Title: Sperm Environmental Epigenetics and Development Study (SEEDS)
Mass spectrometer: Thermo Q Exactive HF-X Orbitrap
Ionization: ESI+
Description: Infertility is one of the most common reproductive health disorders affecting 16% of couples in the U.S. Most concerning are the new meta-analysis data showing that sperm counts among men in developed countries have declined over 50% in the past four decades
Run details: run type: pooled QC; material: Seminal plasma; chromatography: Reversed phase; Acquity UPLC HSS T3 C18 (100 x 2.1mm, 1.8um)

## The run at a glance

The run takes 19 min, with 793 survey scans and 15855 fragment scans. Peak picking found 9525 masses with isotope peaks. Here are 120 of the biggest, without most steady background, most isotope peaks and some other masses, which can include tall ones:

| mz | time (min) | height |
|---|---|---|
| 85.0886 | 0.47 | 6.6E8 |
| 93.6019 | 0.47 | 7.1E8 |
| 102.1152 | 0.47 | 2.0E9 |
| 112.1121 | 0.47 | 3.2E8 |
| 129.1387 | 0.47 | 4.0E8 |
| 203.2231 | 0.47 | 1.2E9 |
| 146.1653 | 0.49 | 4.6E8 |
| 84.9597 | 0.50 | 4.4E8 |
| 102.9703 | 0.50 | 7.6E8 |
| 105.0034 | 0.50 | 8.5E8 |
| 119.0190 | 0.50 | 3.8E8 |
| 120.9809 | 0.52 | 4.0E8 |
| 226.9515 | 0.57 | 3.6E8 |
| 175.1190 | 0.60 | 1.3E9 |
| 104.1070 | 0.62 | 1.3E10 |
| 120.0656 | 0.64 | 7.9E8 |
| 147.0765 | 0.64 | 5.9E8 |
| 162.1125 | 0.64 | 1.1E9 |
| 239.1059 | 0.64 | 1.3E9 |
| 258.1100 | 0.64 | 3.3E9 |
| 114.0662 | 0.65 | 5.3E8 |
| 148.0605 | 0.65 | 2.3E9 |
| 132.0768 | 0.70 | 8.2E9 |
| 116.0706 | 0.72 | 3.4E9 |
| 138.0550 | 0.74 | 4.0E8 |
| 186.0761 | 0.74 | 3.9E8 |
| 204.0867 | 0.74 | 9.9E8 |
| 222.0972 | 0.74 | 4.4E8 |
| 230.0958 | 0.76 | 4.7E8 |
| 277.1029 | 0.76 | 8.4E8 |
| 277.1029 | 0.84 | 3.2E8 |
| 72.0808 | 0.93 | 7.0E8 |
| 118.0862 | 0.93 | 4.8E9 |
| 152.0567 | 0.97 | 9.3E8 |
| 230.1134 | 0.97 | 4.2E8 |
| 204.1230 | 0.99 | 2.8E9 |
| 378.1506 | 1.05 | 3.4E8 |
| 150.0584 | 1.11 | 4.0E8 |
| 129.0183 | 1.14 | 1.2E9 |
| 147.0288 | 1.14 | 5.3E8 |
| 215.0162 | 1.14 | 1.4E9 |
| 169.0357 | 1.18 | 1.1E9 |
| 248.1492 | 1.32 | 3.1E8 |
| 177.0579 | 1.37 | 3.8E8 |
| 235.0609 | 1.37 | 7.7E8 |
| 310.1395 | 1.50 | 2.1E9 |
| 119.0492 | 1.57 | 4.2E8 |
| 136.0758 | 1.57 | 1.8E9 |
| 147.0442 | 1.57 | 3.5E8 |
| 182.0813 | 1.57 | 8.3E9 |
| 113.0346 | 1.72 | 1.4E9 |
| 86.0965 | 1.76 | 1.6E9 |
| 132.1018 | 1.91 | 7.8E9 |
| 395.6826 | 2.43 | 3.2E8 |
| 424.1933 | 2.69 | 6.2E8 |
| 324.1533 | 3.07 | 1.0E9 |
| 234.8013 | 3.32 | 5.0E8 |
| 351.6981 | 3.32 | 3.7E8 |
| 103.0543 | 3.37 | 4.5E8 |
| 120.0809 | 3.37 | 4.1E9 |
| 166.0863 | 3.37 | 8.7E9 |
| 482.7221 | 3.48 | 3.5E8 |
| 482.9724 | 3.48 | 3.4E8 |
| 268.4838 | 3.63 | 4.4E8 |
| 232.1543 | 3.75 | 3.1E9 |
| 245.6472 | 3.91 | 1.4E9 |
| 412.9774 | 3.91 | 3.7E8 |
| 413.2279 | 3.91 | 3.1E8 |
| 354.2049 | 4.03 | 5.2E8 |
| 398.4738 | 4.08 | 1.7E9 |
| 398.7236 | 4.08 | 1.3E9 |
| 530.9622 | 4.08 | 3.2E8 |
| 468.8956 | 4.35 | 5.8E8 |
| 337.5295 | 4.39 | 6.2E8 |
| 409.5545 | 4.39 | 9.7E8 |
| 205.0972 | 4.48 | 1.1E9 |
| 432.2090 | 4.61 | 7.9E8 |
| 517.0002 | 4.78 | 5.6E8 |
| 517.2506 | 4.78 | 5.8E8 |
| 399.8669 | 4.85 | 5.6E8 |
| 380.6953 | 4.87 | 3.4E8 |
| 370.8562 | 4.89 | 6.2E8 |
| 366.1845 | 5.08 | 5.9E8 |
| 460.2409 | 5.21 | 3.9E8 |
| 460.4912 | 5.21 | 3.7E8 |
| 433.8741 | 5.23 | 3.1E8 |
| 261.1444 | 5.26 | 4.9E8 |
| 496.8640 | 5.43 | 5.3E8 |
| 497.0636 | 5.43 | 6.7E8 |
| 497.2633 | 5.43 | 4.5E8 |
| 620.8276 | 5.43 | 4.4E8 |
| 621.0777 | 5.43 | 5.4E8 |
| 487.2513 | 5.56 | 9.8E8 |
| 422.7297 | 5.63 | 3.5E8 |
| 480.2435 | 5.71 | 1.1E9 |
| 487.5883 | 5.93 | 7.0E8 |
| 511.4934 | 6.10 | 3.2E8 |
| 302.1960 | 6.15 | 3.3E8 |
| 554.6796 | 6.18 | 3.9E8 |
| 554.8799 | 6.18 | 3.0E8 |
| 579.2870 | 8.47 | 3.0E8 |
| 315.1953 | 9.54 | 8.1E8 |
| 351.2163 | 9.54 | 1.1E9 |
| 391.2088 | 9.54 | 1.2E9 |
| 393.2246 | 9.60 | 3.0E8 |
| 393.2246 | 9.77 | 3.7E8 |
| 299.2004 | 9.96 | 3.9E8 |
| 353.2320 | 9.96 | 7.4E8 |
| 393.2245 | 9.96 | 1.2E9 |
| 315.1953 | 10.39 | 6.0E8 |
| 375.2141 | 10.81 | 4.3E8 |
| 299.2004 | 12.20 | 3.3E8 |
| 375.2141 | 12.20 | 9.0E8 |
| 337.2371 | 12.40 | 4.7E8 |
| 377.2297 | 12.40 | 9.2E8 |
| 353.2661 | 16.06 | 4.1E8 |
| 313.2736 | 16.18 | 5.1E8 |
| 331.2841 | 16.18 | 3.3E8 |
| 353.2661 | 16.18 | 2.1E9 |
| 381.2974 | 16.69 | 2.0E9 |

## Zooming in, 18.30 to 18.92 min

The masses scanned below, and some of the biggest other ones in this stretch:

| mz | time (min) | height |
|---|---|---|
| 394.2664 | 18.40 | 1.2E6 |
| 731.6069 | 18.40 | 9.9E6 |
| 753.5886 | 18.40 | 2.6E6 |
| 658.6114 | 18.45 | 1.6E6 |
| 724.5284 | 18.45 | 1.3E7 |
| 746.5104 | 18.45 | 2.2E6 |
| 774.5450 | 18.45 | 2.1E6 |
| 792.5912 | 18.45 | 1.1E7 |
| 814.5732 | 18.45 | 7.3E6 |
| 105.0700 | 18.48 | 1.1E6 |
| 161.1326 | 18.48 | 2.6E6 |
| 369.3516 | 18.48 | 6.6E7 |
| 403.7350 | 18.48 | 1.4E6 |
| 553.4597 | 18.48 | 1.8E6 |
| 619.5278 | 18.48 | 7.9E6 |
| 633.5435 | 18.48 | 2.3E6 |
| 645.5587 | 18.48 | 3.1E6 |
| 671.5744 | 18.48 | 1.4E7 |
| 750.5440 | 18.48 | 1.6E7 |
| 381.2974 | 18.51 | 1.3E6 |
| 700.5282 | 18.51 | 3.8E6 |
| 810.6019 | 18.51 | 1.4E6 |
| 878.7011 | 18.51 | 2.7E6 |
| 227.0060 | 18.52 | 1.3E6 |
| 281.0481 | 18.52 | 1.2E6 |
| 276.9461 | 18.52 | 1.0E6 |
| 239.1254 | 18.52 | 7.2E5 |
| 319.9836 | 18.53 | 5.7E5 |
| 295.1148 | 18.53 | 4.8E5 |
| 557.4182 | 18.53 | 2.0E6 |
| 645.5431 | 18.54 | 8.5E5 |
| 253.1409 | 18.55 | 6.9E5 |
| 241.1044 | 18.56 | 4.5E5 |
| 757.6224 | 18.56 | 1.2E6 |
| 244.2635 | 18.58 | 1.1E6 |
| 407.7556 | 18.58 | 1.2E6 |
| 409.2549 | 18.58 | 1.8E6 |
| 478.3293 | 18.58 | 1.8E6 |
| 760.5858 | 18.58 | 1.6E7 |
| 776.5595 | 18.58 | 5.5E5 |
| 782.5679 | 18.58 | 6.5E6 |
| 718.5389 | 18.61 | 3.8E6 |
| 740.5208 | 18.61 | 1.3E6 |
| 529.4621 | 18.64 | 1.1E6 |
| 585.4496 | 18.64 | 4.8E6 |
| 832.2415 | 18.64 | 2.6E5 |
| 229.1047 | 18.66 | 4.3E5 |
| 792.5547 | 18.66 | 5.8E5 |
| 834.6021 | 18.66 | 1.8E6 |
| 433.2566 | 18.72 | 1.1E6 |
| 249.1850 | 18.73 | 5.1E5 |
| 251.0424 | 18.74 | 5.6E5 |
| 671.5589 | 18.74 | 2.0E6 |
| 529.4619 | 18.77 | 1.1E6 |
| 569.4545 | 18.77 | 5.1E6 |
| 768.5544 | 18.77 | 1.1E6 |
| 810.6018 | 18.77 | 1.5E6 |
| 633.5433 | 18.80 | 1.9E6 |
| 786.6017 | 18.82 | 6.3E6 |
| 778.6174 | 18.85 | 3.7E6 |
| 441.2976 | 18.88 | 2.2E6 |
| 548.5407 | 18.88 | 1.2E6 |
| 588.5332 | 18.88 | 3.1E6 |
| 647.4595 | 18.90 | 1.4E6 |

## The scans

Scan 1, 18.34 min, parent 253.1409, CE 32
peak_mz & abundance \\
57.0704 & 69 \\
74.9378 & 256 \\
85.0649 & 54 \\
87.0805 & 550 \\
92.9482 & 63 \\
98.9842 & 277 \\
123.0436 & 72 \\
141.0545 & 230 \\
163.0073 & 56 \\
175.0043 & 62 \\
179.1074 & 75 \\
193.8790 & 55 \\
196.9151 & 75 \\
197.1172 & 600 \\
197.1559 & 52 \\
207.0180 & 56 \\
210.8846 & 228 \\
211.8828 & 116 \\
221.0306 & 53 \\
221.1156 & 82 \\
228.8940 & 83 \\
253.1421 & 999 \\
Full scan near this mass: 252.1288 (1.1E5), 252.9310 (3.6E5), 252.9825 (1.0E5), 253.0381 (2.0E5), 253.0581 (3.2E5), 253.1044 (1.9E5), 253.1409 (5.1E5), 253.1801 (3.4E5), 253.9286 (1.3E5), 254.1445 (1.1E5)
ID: Best ion formula, uncertain: C12H22NaO4+. The call may need more than this one scan. The spectrum may be mixed.
Peak assignments:
- 253.1421 precursor
- 221.1156 C11H18NaO3+ loss of CH4O
- 197.1172 C11H17O3+
- 179.1074 C11H15O2+
- 141.0545 C7H9O3+
- 123.0436 C7H7O2+
- 87.0805 C5H11O+ loss of C7H11NaO3
- 85.0649 C5H9O+ loss of C7H13NaO3
- 57.0704 C4H9+ loss of C8H13NaO4

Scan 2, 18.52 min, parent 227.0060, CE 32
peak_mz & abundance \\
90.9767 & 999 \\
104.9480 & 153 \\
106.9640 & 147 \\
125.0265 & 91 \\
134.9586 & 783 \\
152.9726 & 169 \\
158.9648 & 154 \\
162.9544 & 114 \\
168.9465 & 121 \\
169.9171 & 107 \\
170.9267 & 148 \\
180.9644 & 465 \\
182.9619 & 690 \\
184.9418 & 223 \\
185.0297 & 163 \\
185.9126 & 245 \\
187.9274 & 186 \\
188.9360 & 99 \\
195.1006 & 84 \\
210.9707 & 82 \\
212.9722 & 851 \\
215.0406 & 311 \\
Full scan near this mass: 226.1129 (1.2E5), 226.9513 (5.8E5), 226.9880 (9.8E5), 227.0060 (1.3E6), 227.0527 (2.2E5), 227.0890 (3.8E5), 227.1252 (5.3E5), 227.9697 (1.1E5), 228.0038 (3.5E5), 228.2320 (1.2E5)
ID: Likely inorganic or metal-containing ion. The spectrum may be mixed.

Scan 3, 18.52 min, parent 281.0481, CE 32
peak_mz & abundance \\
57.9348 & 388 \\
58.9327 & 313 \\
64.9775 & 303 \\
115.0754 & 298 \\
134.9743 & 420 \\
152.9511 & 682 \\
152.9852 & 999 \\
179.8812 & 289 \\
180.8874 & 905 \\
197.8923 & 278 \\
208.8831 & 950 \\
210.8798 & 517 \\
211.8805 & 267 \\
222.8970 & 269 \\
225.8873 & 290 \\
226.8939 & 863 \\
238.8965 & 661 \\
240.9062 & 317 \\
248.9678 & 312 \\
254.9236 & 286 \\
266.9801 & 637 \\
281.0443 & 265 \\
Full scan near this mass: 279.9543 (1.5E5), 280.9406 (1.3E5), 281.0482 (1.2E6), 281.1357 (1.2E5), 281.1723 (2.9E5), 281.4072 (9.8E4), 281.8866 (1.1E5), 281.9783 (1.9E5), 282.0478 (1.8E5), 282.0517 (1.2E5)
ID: Likely inorganic or metal-containing ion.

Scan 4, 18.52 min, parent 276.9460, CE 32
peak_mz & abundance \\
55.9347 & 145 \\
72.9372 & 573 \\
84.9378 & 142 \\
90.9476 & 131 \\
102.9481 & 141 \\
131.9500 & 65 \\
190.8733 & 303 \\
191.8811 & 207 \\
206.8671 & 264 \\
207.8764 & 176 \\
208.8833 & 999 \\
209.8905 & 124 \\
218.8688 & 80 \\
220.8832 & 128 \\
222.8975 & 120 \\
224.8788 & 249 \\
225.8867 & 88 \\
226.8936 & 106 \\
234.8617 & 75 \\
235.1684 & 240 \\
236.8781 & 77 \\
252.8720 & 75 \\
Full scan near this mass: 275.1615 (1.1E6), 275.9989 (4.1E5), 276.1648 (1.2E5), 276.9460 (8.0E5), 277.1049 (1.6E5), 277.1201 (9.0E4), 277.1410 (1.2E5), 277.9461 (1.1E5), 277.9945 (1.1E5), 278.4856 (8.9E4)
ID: Likely inorganic or metal-containing ion.

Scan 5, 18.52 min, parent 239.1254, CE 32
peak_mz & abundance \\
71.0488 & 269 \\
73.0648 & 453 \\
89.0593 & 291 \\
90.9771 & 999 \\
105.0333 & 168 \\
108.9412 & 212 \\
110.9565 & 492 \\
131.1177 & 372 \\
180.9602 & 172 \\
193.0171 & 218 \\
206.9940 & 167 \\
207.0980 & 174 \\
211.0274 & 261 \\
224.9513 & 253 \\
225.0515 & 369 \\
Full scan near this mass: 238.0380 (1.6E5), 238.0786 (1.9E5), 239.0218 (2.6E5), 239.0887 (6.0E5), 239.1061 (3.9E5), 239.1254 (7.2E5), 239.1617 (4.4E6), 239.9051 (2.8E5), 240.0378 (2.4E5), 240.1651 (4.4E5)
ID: Fragments with one fitting formula: 131.1177 C6H15N2O+, 89.0593 C4H9O2+, 73.0648 C4H9O+, 71.0488 C4H7O+. Often a marker: 89.0593 (polyethylene glycol unit); isomers are possible. No formula scored well. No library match. The spectrum may be mixed.

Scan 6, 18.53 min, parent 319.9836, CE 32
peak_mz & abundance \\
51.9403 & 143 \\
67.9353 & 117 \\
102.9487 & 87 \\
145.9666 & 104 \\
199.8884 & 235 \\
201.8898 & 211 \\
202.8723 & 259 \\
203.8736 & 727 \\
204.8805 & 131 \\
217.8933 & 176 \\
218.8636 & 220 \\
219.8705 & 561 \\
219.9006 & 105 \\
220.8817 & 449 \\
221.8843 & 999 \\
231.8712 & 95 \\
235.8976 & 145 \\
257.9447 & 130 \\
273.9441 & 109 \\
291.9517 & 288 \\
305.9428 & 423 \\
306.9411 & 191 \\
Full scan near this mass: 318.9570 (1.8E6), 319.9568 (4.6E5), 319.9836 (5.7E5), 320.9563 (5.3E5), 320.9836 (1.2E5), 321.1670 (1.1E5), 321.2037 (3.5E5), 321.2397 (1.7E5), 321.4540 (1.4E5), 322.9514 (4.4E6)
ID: Likely inorganic or metal-containing ion.

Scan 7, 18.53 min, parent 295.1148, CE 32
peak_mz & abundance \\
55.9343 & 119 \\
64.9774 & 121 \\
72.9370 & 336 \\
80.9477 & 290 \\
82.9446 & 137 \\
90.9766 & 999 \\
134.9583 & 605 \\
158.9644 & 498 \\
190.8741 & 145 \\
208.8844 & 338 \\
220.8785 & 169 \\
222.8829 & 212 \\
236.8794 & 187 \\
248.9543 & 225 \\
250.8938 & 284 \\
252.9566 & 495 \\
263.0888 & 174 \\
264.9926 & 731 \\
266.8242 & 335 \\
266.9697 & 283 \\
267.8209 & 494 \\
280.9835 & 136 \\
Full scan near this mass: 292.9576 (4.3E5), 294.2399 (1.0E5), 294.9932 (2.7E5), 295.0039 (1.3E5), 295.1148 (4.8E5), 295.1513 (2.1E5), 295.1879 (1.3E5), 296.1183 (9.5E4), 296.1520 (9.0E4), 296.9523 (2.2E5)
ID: Likely inorganic or metal-containing ion. The spectrum may be mixed.

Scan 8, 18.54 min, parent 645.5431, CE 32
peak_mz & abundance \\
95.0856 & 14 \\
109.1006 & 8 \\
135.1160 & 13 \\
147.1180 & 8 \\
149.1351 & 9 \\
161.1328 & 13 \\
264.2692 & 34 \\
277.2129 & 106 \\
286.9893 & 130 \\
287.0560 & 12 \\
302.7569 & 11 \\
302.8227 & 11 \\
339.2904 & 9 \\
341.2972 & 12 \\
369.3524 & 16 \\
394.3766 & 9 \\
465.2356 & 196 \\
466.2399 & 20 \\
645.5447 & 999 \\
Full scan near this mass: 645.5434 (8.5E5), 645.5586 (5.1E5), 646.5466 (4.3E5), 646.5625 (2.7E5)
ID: Best ion formula, uncertain: C39H74NaO5+. This scan alone may not settle the call.

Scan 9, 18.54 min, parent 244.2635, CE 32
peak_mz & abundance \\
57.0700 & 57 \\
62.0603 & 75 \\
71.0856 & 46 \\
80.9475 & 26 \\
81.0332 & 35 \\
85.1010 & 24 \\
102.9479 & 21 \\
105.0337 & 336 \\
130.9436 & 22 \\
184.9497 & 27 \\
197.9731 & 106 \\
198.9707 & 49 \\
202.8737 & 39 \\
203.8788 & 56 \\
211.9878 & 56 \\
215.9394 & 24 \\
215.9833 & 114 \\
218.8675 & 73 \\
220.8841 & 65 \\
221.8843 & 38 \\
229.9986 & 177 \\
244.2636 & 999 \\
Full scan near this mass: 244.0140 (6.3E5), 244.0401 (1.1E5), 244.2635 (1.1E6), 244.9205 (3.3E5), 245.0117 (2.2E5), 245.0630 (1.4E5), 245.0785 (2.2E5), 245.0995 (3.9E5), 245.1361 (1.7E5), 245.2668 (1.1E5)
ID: C15H34NO+; most likely C15H33NO as [M+H]+. No structure assigned. The spectrum may be mixed.

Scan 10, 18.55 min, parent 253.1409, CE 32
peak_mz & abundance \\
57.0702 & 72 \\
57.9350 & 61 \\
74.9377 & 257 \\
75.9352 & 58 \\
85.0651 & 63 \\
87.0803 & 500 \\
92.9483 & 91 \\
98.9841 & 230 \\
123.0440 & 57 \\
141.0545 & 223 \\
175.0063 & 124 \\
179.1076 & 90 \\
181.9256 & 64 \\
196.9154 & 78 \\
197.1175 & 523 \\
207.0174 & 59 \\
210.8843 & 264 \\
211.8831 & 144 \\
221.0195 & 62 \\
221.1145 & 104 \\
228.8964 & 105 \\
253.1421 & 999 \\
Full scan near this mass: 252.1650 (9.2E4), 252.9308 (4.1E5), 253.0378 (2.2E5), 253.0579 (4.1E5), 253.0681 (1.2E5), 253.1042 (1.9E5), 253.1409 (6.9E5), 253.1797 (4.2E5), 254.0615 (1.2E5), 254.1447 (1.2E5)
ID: Best ion formula, uncertain: C12H22NaO4+. The call may need more than this one scan. The spectrum may be mixed.
Peak assignments:
- 253.1421 precursor
- 221.1145 C11H18NaO3+ loss of CH4O
- 197.1175 C11H17O3+
- 179.1076 C11H15O2+
- 141.0545 C7H9O3+
- 123.0440 C7H7O2+
- 87.0803 C5H11O+ loss of C7H11NaO3
- 85.0651 C5H9O+ loss of C7H13NaO3
- 57.0702 C4H9+ loss of C8H13NaO4

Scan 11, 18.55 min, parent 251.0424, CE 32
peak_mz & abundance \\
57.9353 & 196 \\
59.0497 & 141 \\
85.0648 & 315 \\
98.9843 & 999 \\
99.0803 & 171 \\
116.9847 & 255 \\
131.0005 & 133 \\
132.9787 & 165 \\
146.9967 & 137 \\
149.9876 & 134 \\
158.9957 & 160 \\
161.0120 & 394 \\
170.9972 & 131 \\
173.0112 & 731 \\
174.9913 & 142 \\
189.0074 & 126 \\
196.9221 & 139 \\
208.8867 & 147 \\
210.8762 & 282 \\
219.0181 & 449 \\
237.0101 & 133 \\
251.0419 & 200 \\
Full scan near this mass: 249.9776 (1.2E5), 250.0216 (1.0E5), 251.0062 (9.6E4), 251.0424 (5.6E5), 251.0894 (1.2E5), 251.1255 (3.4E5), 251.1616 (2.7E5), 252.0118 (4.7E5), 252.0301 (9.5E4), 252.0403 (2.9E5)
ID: Fragments with one fitting formula: 99.0803 C6H11O+, 85.0648 C5H9O+, 59.0497 C3H7O+. No formula scored well. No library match. The spectrum may be mixed.

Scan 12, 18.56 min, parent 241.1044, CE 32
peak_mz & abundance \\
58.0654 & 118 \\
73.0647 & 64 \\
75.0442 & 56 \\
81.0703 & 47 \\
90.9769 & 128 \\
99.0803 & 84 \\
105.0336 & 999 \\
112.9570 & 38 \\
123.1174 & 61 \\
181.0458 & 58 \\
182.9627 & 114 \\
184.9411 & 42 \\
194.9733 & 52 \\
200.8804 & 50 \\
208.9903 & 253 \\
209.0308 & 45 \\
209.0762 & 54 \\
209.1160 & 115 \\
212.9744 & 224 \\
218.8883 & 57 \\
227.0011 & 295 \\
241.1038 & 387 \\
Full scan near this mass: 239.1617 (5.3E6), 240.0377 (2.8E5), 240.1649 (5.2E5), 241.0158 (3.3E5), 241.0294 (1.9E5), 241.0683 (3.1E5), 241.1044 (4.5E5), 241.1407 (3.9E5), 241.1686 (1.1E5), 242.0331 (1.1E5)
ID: Fragments with one fitting formula: 99.0803 C6H11O+, 75.0442 C3H7O2+, 73.0647 C4H9O+, 58.0654 C3H8N+. No formula scored well. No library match. The spectrum may be mixed.

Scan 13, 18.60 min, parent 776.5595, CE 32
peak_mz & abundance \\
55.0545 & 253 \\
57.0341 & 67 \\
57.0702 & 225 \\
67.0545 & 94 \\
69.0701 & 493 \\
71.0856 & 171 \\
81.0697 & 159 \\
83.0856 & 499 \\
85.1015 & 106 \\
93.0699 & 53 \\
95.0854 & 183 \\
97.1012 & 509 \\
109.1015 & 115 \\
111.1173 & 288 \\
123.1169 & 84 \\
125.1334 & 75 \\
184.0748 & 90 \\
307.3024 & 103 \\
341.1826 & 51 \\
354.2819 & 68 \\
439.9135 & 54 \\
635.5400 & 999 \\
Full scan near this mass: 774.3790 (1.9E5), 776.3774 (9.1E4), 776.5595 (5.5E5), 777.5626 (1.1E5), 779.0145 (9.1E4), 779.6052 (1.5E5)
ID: Best ion formula, uncertain: C45H79NO7P+. Likely class: Glycerophospholipids.
Peak assignments:
- 635.5400 C43H71O3+ loss of C2H8NO4P
- 125.1334 C9H17+
- 123.1169 C9H15+
- 111.1173 C8H15+
- 109.1015 C8H13+
- 97.1012 C7H13+
- 95.0854 C7H11+
- 93.0699 C7H9+
- 85.1015 C6H13+
- 83.0856 C6H11+
- 81.0697 C6H9+
- 71.0856 C5H11+
- 69.0701 C5H9+
- 67.0545 C5H7+
- 57.0702 C4H9+
- 57.0341 C3H5O+
- 55.0545 C4H7+

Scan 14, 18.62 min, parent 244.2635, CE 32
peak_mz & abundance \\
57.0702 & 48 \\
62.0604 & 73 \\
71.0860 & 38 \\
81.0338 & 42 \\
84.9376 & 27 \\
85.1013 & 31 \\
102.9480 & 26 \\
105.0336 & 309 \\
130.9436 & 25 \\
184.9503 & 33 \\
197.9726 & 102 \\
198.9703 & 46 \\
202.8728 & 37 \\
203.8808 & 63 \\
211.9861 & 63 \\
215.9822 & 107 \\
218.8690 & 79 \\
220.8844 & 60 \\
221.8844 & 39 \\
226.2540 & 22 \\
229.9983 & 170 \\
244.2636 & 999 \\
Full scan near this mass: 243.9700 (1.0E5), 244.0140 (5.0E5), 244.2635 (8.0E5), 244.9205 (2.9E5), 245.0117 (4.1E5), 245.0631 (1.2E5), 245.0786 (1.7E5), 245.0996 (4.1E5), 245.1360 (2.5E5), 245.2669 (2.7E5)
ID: C15H34NO+; most likely C15H33NO as [M+H]+. No structure assigned. The spectrum may be mixed.

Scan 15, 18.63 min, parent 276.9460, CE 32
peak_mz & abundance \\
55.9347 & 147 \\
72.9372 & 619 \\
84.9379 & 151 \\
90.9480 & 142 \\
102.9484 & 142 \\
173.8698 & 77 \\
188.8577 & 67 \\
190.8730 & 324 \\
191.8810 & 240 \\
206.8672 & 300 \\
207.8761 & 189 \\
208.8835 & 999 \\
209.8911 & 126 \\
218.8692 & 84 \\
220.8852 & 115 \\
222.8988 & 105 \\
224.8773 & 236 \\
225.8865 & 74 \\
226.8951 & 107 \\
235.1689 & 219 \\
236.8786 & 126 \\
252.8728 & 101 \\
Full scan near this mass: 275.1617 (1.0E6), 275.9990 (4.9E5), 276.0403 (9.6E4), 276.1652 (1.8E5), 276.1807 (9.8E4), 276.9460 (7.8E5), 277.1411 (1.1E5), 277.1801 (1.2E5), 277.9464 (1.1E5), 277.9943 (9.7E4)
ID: Likely inorganic or metal-containing ion.

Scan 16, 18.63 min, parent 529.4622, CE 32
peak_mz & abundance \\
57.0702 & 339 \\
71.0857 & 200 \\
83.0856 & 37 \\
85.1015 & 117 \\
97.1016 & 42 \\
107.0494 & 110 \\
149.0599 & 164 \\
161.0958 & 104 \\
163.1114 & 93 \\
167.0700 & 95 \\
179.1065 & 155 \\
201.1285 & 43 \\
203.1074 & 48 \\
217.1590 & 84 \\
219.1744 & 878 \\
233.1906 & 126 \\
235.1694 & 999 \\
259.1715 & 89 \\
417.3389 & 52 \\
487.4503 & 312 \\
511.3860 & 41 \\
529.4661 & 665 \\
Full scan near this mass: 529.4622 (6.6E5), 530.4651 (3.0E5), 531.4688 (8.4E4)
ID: Candidate ion formulas, none certain: C35H61O3+, score 0.90. The first would be C35H60O3 as [M+H]+. If C35H61O3+: peaks explained: 487.4503 C33H59O2+, 235.1694 C15H23O2+, 233.1906 C16H25O+, 219.1744 C15H23O+, 217.1590 C15H21O+, 203.1074 C13H15O2+, 201.1285 C14H17O+, 179.1065 C11H15O2+, 167.0700 C9H11O3+, 163.1114 C11H15O+, 161.0958 C11H13O+, 149.0599 C9H9O2+, 107.0494 C7H7O+, 97.1016 C7H13+, 85.1015 C6H13+, 71.0857 C5H11+, 57.0702 C4H9+. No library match.

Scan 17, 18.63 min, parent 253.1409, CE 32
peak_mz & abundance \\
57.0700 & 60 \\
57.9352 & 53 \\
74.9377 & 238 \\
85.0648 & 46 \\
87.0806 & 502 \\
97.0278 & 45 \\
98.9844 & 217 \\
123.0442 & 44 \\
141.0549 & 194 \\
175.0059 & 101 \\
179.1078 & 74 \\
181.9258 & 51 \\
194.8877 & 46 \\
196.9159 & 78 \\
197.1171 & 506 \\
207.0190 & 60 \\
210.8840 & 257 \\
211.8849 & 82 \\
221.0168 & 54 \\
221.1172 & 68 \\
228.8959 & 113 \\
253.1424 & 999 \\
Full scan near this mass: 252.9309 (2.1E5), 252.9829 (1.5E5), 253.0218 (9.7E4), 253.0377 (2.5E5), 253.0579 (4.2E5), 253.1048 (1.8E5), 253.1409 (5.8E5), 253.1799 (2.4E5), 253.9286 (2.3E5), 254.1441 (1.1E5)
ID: Best ion formula, uncertain: C12H22NaO4+. The call may need more than this one scan. The spectrum may be mixed.
Peak assignments:
- 253.1424 precursor
- 197.1171 C11H17O3+
- 179.1078 C11H15O2+
- 141.0549 C7H9O3+
- 123.0442 C7H7O2+
- 97.0278 C5H5O2+
- 87.0806 C5H11O+ loss of C7H11NaO3
- 85.0648 C5H9O+ loss of C7H13NaO3
- 57.0700 C4H9+ loss of C8H13NaO4

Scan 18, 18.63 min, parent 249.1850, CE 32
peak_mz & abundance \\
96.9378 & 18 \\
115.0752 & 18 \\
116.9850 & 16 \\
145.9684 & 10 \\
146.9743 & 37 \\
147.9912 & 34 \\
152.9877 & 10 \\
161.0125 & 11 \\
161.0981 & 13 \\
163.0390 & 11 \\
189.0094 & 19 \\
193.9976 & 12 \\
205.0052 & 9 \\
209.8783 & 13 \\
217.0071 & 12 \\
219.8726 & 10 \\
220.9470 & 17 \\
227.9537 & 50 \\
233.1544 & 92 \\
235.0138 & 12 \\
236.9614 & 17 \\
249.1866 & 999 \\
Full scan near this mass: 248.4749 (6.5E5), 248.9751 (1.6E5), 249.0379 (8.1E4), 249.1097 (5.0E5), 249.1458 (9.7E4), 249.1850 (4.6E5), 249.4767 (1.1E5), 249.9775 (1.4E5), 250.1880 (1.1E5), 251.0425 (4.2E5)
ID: Fragments with one fitting formula: 115.0752 C6H11O2+. No formula scored well. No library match. The spectrum may be mixed.

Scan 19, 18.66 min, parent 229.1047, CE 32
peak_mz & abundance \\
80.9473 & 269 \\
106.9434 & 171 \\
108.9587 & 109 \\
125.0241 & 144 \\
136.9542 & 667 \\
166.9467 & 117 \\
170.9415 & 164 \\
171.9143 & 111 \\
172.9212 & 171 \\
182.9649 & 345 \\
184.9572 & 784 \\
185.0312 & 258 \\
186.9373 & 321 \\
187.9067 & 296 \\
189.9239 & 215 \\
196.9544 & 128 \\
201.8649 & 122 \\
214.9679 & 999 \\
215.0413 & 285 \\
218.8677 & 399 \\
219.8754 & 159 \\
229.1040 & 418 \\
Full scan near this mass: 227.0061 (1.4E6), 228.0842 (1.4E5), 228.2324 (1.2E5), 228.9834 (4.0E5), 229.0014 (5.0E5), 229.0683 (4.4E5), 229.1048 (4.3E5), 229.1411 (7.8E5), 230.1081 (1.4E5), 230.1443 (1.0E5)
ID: Likely inorganic or metal-containing ion. The spectrum may be mixed.

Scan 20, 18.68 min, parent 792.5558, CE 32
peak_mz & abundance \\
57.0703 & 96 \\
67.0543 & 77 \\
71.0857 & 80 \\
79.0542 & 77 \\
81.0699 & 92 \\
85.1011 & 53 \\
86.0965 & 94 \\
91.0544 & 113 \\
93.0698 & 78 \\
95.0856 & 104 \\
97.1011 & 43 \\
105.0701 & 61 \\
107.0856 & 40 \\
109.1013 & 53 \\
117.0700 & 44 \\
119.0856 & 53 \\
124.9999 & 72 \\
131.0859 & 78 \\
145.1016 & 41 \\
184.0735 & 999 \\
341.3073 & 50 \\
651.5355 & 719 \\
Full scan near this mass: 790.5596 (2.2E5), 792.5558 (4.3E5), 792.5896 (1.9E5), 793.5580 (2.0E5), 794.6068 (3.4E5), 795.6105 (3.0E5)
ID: Best ion formula, uncertain: C45H79NO8P+. Likely class: Glycerophospholipids.
Peak assignments:
- 651.5355 C43H71O4+ loss of C2H8NO4P
- 184.0735 C5H15NO4P+
- 145.1016 C11H13+
- 131.0859 C10H11+
- 124.9999 C2H6O4P+
- 119.0856 C9H11+
- 117.0700 C9H9+
- 109.1013 C8H13+
- 107.0856 C8H11+
- 105.0701 C8H9+
- 97.1011 C7H13+
- 95.0856 C7H11+
- 93.0698 C7H9+
- 91.0544 C7H7+
- 86.0965 C5H12N+
- 85.1011 C6H13+
- 81.0699 C6H9+
- 79.0542 C6H7+
- 71.0857 C5H11+
- 67.0543 C5H7+
- 57.0703 C4H9+

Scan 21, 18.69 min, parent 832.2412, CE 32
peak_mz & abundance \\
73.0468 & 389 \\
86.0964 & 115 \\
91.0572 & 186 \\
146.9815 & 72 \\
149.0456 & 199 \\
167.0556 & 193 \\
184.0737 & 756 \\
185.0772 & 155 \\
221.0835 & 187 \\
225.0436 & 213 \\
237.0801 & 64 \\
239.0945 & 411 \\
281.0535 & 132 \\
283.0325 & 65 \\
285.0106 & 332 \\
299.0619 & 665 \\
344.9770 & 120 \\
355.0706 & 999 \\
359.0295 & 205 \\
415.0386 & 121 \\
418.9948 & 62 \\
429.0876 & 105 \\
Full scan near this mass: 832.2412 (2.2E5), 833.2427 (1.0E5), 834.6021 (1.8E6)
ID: Fragments with one fitting formula: 149.0456 C6H5N4O+, 86.0964 C5H12N+. No formula scored well. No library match.

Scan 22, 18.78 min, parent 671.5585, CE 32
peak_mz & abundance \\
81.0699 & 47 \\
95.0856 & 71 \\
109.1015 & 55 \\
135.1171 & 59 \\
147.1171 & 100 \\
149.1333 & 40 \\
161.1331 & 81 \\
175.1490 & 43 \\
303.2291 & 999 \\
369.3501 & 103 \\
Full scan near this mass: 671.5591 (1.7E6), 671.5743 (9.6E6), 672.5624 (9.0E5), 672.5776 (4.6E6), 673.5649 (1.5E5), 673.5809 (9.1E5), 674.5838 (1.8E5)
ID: Fragments with one fitting formula: 161.1331 C12H17+, 147.1171 C11H15+, 135.1171 C10H15+, 109.1015 C8H13+, 95.0856 C7H11+. No formula scored well. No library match. The spectrum may be mixed.

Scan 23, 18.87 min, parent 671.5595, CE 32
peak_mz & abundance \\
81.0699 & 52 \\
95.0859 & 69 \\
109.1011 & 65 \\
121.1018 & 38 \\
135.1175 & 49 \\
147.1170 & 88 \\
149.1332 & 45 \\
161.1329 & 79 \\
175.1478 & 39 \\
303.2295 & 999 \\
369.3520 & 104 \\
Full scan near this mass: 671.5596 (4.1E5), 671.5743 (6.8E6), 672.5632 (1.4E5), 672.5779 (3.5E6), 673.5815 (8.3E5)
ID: Fragments with one fitting formula: 161.1329 C12H17+, 147.1170 C11H15+, 109.1011 C8H13+, 95.0859 C7H11+, 81.0699 C6H9+. No formula scored well. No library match. The spectrum may be mixed.

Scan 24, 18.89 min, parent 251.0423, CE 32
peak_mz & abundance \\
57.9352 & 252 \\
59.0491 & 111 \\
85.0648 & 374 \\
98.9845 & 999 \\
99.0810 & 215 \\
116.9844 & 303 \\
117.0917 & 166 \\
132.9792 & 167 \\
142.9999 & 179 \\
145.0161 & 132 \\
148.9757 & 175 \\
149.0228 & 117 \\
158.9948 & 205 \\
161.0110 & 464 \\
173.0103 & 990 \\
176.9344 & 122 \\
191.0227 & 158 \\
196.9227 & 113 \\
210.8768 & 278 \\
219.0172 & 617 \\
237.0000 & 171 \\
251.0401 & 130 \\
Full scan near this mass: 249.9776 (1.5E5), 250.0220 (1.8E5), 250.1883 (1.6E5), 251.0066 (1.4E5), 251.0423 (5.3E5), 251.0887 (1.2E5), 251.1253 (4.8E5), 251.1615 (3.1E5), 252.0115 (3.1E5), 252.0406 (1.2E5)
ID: Neutral losses: CH4O to 219.0172. Fragments with one fitting formula: 99.0810 C6H11O+, 85.0648 C5H9O+, 59.0491 C3H7O+. No formula scored well. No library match. The spectrum may be mixed.

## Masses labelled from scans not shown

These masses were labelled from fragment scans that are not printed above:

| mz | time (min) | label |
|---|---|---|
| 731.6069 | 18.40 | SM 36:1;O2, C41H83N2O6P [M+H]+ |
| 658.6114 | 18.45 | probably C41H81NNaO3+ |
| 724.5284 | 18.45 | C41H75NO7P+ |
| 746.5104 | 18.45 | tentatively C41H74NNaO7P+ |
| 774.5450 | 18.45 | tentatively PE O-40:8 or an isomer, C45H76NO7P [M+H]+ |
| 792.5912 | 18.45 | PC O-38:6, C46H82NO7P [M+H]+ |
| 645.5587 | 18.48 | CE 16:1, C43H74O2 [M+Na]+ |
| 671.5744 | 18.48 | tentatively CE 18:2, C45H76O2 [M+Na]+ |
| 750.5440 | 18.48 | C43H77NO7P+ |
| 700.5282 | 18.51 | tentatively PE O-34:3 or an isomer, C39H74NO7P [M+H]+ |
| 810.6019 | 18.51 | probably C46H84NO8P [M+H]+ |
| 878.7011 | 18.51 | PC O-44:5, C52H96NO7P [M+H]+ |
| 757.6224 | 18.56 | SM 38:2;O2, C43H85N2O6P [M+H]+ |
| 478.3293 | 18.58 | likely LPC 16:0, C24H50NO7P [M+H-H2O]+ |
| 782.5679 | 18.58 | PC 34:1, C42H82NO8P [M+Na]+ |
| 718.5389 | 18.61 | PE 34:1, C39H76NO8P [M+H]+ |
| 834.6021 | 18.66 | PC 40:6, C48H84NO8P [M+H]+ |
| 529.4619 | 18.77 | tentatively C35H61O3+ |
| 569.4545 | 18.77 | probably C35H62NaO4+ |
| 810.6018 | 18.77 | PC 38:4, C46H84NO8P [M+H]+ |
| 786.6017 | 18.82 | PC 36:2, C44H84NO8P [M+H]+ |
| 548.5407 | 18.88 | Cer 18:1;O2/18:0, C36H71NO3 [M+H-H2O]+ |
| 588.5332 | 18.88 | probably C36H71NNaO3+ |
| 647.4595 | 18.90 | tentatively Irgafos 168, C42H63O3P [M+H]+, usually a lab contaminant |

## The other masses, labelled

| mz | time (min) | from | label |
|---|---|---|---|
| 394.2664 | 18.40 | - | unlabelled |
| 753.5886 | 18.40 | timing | probably [M+Na]+ of the molecule that gives 731.6069 (SM 36:1;O2) |
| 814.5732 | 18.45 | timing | probably [M+Na]+ of the molecule that gives 792.5912 (PC O-38:6) |
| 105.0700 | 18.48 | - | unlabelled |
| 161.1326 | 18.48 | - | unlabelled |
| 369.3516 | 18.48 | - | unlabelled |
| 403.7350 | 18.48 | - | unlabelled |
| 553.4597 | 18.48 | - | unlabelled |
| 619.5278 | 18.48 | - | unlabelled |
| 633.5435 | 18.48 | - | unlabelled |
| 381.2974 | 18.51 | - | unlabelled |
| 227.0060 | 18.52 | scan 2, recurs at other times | probably an inorganic or metal-containing ion (perhaps background, or a peak's tail) |
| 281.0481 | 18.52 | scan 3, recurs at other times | probably an inorganic or metal-containing ion (perhaps background, or a peak's tail) |
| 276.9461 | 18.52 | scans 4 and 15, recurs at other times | probably an inorganic or metal-containing ion (perhaps background, or a peak's tail) |
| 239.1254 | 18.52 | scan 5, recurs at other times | unlabelled (perhaps background, or a peak's tail) |
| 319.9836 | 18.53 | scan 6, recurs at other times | probably an inorganic or metal-containing ion (perhaps background, or a peak's tail) |
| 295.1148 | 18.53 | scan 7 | probably an inorganic or metal-containing ion |
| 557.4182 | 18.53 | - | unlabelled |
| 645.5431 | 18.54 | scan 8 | tentatively C39H74NaO5+ |
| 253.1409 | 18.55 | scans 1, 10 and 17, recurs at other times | tentatively C12H22NaO4+ (the spectrum may be mixed) (perhaps background, or a peak's tail) |
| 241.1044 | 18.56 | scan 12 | unlabelled |
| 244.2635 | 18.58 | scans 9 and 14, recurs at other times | probably C15H33NO [M+H]+ (the spectrum may be mixed) (perhaps background, or a peak's tail) |
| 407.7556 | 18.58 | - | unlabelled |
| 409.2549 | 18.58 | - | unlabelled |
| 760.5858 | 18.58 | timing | probably [M+H]+ of the molecule that gives 782.5679 (PC 34:1) |
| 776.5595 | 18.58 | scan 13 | tentatively C45H79NO7P+ |
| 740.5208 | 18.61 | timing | probably [M+Na]+ of the molecule that gives 718.5389 (PE 34:1) |
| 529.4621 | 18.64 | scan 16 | unlabelled |
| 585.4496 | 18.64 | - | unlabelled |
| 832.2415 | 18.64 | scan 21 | unlabelled |
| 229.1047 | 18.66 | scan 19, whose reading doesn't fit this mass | unlabelled |
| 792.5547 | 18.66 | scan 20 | tentatively C45H79NO8P+ |
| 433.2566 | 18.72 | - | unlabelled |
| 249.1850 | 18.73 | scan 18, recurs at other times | unlabelled (perhaps background, or a peak's tail) |
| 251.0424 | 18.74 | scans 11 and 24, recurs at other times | unlabelled (perhaps background, or a peak's tail) |
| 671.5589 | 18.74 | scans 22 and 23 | unlabelled |
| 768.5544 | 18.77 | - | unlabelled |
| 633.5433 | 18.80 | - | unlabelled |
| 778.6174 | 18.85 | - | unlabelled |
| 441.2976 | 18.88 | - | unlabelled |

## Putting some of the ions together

- At 18.40 min, 2 masses probably come from one molecule, SM 36:1;O2 (C41H83N2O6P): 731.6069 [M+H]+ and 753.5886 [M+Na]+.
- At 18.45 min, 2 masses probably come from one molecule, PC O-38:6 (C46H82NO7P): 792.5912 [M+H]+ and 814.5732 [M+Na]+.
- At 18.58 min, 2 masses probably come from one molecule, PC 34:1 (C42H82NO8P): 782.5679 [M+Na]+ and 760.5858 [M+H]+.
- At 18.61 min, 2 masses probably come from one molecule, PE 34:1 (C39H76NO8P): 718.5389 [M+H]+ and 740.5208 [M+Na]+.